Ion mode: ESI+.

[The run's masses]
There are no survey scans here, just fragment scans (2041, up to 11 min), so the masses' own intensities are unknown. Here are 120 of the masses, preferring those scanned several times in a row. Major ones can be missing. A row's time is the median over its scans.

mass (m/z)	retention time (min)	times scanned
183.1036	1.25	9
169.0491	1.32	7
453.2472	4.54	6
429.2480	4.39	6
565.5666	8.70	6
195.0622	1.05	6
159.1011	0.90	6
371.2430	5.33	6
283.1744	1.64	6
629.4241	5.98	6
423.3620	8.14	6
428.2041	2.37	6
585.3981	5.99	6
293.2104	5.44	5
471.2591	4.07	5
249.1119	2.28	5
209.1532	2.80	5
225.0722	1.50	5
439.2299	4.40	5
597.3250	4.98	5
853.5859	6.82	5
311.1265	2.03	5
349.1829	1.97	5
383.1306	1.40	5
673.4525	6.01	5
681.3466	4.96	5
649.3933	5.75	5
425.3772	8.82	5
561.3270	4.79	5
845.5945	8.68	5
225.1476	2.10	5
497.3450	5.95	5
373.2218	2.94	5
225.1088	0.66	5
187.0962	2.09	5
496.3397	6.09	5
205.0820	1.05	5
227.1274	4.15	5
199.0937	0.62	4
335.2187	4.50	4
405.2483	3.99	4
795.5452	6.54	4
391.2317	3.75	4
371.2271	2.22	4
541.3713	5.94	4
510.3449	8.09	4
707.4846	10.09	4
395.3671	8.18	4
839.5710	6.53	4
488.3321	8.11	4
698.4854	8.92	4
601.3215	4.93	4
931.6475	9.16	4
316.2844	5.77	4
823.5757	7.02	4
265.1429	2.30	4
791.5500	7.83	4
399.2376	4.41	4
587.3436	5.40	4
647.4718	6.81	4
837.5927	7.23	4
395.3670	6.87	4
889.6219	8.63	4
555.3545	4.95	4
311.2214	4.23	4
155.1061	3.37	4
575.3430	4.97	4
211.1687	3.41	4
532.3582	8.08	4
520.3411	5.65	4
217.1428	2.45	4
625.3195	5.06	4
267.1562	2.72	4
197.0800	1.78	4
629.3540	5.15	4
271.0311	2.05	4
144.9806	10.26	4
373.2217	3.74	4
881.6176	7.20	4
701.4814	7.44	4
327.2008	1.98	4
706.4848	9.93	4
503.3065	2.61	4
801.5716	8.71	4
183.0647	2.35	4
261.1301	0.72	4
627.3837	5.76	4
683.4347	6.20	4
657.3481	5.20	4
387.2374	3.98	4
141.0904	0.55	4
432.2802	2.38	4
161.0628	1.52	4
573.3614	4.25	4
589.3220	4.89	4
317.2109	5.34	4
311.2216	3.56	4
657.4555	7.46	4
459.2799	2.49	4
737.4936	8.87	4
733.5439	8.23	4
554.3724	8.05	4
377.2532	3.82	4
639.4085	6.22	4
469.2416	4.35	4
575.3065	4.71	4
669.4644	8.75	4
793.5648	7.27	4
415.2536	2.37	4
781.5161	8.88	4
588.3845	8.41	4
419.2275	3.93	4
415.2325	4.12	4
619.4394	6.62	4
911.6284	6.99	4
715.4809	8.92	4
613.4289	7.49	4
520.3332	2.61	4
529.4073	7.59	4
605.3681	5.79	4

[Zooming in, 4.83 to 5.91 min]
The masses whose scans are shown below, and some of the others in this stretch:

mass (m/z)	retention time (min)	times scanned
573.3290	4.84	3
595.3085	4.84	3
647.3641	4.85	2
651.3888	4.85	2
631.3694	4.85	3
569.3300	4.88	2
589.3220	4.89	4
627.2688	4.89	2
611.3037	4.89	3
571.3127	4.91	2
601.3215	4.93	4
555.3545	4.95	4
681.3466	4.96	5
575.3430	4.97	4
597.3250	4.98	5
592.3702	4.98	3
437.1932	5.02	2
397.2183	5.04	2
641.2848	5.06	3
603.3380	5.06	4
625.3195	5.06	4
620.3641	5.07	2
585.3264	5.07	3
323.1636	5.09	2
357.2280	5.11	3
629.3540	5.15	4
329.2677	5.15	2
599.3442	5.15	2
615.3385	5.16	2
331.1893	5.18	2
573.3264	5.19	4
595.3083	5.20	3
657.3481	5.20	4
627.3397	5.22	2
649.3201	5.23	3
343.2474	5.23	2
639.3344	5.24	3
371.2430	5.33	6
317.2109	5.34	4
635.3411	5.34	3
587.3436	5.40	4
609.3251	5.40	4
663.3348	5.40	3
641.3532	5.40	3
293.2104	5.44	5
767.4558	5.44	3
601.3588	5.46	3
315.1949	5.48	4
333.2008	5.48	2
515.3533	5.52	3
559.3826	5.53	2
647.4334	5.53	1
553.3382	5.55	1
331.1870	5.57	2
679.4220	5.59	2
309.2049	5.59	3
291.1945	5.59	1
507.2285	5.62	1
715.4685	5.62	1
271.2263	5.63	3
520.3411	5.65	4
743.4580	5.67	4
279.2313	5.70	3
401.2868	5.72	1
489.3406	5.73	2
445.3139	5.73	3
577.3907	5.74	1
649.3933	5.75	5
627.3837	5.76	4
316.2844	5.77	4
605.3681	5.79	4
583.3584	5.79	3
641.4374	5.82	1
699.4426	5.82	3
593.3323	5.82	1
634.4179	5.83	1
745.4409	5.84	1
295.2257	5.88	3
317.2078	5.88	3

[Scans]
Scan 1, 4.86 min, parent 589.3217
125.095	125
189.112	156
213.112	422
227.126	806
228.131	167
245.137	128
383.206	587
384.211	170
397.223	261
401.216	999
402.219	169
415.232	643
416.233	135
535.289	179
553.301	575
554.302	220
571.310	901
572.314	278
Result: Tentative composition C29H49O12+.
Assigned peaks: m/z 189.112 C9H17O4+; m/z 213.112 C11H17O4+; m/z 227.126 C12H19O4+; m/z 245.137 C12H21O5+; m/z 383.206 C20H31O7+; m/z 401.216 C20H33O8+; m/z 415.232 C21H35O8+; m/z 535.289 C29H43O9+; m/z 571.310 C29H47O11+

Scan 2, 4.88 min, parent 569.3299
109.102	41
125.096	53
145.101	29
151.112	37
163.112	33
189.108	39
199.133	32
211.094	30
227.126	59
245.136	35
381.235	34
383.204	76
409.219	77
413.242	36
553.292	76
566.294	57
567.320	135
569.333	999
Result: Tentative composition C30H49O10+. This scan alone may not settle the call.

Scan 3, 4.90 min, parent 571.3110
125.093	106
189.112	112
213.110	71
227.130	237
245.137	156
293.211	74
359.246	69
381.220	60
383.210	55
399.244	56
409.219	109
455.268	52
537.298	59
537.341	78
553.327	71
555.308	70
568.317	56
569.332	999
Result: The ion is C29H47O11+. This ion alone may not settle the call.

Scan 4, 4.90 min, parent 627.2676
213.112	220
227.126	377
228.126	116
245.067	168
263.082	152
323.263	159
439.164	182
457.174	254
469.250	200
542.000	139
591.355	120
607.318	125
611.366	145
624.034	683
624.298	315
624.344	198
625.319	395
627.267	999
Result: Unknown.

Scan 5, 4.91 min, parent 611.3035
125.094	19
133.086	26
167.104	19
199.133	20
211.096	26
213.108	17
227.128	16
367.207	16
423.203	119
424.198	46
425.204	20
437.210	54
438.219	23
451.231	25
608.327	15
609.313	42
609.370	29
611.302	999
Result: Tentative composition C29H48NaO12+. This scan alone may not settle the call.

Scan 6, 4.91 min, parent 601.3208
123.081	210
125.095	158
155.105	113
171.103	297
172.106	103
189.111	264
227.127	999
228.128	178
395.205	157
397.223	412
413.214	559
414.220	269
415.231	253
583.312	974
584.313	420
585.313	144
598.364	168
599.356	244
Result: The ion is C30H49O12+. This scan alone may not settle the call.

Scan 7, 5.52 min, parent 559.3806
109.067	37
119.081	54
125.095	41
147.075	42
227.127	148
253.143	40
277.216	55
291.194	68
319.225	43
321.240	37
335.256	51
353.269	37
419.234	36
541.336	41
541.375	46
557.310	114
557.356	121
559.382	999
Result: Fragments with one fitting formula: 147.075 C5H11N2O3+, 119.081 C4H11N2O2+.

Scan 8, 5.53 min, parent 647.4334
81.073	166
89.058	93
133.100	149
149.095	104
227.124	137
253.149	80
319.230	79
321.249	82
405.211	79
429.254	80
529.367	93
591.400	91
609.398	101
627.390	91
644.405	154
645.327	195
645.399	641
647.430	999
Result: Fragments with one fitting formula: 149.095 C10H13O+.

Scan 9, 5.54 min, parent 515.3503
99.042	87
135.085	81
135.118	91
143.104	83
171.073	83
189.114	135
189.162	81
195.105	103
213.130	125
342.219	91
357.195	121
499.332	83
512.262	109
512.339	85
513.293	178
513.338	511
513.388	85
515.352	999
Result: No annotation.

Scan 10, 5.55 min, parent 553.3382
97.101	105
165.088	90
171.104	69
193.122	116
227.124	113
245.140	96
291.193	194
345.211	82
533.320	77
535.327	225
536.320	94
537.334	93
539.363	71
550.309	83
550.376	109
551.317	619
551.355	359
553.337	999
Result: Precursor loses H2O to 535.327. Fragments with one fitting formula: 97.101 C7H13+.

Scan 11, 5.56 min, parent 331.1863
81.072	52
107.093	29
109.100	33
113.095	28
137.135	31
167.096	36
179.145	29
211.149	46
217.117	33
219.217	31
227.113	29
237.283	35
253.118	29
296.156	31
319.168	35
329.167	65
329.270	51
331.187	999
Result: Tentative composition C18H28NaO4+. This scan alone may not settle the call.

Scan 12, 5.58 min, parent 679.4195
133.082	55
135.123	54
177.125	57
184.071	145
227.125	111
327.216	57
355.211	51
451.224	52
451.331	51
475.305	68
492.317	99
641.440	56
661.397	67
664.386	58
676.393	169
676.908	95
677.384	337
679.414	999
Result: No confident match or formula.

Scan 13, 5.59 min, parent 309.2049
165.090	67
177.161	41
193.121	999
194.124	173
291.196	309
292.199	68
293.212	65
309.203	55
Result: Tentatively the lipid FA 18:4;O2 (C18H28O4, [M+H]+). This scan alone may not settle the call.
Assigned peaks: m/z 165.090 C10H13O2+; m/z 193.121 C12H17O2+; m/z 309.203 C18H29O4+ precursor

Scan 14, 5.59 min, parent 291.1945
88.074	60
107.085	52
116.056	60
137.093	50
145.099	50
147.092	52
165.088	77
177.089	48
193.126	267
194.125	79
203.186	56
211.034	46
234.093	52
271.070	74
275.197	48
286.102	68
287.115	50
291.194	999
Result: Tentative composition C18H27O3+. This scan alone may not settle the call.

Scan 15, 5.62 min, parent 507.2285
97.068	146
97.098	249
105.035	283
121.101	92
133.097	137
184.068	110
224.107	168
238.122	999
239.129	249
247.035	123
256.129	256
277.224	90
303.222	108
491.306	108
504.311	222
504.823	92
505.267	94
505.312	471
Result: [M+H]+ of C32H30N2O4, probably Asperphenamate, O=C(NC(COC(=O)C(Cc1ccccc1)NC(=O)c1ccccc1)Cc1ccccc1)c1ccccc1.

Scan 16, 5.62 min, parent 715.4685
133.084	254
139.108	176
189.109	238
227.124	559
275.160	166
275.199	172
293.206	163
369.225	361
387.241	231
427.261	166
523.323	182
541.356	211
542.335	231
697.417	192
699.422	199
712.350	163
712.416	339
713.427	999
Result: No annotation.

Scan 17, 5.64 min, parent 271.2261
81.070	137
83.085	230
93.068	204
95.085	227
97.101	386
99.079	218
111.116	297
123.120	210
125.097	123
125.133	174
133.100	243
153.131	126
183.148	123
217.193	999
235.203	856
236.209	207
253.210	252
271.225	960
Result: The ion is C16H31O3+.

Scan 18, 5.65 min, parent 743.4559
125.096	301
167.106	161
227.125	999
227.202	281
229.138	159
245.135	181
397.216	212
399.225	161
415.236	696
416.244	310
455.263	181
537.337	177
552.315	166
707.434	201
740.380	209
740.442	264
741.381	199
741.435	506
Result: Precursor loses 2 H2O to 707.434. Fragments with one fitting formula: 167.106 C10H15O2+.

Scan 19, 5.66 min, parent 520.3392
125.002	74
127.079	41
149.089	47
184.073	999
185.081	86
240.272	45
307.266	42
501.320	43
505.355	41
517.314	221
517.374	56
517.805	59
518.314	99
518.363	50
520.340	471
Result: Tentatively the lipid LPC 18:2 (C26H50NO7P, [M+H]+).
Assigned peaks: m/z 184.073 C5H15NO4P+; m/z 185.081 C9H13O4+; m/z 520.340 C26H51NO7P+ precursor

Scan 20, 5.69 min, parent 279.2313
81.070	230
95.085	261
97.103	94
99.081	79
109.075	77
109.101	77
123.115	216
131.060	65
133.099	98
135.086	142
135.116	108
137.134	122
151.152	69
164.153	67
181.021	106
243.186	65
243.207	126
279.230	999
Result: The ion is C18H31O2+.

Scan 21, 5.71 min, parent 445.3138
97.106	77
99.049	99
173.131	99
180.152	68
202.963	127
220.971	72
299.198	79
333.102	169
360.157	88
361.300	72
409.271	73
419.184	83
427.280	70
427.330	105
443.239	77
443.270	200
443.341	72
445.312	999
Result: The ion is C22H46NaO7+. This ion alone may not settle the call.

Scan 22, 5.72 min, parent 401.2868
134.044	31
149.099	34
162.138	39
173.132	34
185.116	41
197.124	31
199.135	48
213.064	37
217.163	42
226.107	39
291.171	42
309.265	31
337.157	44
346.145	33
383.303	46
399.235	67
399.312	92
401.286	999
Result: The ion is C20H42NaO6+. This ion alone may not settle the call.

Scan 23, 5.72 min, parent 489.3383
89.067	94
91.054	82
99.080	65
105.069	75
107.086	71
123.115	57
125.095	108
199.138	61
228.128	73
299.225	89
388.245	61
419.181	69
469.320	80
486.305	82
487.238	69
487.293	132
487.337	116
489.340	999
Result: Tentative composition C24H50NaO8+. This ion alone may not settle the call.

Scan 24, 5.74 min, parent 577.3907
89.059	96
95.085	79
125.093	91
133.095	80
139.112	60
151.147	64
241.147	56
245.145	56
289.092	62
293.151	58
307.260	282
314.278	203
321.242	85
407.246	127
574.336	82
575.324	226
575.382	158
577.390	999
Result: Fragments with one fitting formula: 151.147 C11H19+, 95.085 C7H11+, 89.059 C4H9O2+. Often a marker: 89.059 (polyethylene glycol unit); isomers are possible.

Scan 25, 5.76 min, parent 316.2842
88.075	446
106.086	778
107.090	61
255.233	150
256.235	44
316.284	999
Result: Ion C18H38NO3+, likely [M+H]+ of C18H37NO3; structure open. This scan alone may not settle the call.
Assigned peaks: m/z 88.075 C4H10NO+; m/z 106.086 C4H12NO2+; m/z 316.284 C18H38NO3+ precursor
Structure candidates for C18H37NO3 [M+H]+, most likely first: N,N-bis(2-hydroxyethyl)tetradecanamide, CCCCCCCCCCCCCC(=O)N(CCO)CCO: 0.38; other: 0.62

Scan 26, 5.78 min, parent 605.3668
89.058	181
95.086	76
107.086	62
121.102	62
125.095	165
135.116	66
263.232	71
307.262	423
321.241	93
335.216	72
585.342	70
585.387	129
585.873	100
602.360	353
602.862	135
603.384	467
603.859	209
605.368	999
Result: Tentative composition C34H53O9+. This scan alone may not settle the call.

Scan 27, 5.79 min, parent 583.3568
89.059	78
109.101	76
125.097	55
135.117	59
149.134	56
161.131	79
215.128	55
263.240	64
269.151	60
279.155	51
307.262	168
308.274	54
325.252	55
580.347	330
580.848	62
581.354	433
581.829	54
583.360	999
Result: Fragments with one fitting formula: 161.131 C12H17+, 135.117 C10H15+, 109.101 C8H13+.

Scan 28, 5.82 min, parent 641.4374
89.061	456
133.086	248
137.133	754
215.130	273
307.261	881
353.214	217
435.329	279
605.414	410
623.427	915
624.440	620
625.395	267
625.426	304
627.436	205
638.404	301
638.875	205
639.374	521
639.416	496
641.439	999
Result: Precursor loses 2 H2O to 605.414.

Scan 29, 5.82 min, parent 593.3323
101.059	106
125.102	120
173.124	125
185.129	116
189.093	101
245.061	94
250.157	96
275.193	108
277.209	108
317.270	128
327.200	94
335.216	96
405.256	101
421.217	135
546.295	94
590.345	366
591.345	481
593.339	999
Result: Fragments with one fitting formula: 101.059 C5H9O2+.

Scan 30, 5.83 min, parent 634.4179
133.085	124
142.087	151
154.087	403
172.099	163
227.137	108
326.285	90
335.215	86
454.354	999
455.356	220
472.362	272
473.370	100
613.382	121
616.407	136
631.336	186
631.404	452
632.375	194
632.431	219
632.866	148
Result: Precursor loses H2O to 616.407, C6H10O5 to 472.362, C6H12O6 to 454.354. Fragments with one fitting formula: 133.085 C6H13O3+.

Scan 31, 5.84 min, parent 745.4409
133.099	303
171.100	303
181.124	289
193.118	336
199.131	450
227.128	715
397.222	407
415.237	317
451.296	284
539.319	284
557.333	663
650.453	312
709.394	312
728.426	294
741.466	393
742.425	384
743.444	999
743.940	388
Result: Unassigned.

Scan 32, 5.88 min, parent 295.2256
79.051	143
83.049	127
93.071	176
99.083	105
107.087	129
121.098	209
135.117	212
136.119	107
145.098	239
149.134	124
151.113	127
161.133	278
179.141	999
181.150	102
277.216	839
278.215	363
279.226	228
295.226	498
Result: The ion is C18H31O3+. This scan alone may not settle the call. Much of the strong signal is not assigned to this ion.

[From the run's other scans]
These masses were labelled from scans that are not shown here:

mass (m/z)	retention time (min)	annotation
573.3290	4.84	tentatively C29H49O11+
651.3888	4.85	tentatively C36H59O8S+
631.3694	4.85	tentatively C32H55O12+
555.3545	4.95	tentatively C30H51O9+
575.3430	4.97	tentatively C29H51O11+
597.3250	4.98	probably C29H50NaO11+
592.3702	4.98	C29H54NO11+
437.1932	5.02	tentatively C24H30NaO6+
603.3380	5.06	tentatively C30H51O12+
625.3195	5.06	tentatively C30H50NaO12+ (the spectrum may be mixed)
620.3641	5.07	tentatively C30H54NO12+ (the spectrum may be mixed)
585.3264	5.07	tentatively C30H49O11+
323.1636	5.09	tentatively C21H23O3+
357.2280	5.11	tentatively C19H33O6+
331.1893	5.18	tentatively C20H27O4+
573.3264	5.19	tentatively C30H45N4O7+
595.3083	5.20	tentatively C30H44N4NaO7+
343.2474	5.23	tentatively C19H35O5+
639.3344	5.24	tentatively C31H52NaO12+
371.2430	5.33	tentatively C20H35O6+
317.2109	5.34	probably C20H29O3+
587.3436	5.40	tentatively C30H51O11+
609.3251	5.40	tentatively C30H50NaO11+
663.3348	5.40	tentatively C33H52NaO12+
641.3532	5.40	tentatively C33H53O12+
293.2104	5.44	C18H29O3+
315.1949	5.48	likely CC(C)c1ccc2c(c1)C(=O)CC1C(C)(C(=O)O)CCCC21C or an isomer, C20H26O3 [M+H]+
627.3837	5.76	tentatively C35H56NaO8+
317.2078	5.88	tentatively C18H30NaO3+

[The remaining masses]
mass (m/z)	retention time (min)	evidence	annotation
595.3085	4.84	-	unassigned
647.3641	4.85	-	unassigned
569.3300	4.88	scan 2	tentatively C30H49O10+
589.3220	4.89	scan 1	tentatively C29H49O12+
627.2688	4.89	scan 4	unassigned
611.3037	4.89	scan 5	tentatively C29H48NaO12+
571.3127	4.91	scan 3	probably C29H47O11+
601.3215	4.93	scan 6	probably C30H49O12+
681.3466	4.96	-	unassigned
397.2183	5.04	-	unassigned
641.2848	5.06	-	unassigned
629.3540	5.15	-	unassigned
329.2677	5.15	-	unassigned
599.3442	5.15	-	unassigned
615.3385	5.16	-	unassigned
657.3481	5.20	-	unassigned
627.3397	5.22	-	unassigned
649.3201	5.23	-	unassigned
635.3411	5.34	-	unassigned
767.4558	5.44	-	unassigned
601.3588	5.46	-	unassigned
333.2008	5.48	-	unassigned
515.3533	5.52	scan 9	unassigned
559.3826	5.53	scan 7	unassigned
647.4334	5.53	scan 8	unassigned
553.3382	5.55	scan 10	unassigned
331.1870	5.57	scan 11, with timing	probably [M+Na]+ of the molecule that gives 309.2049 (tentatively FA 18:4;O2)
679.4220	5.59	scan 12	unassigned
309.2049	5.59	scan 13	tentatively FA 18:4;O2, C18H28O4 [M+H]+
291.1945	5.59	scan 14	tentatively C18H27O3+
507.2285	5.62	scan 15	likely Asperphenamate, C32H30N2O4 [M+H]+
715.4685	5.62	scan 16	unassigned
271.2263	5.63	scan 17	probably C16H31O3+
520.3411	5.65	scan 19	tentatively LPC 18:2, C26H50NO7P [M+H]+
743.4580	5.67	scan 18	unassigned
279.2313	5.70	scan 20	probably C18H31O2+
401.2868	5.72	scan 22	probably C20H42NaO6+
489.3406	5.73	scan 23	tentatively C24H50NaO8+
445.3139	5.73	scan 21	probably C22H46NaO7+
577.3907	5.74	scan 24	unassigned
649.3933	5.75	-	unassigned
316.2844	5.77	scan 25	probably C18H37NO3 [M+H]+
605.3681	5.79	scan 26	tentatively C34H53O9+
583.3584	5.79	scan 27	unassigned
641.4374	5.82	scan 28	unassigned
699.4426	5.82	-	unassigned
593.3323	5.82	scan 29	unassigned
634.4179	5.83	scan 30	unassigned
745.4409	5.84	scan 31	unassigned
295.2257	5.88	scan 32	probably C18H31O3+ (the spectrum may be mixed)

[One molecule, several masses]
- At 5.59 min, 2 masses probably come from one molecule, tentatively FA 18:4;O2 (C18H28O4): 309.2049 [M+H]+ and 331.1870 [M+Na]+.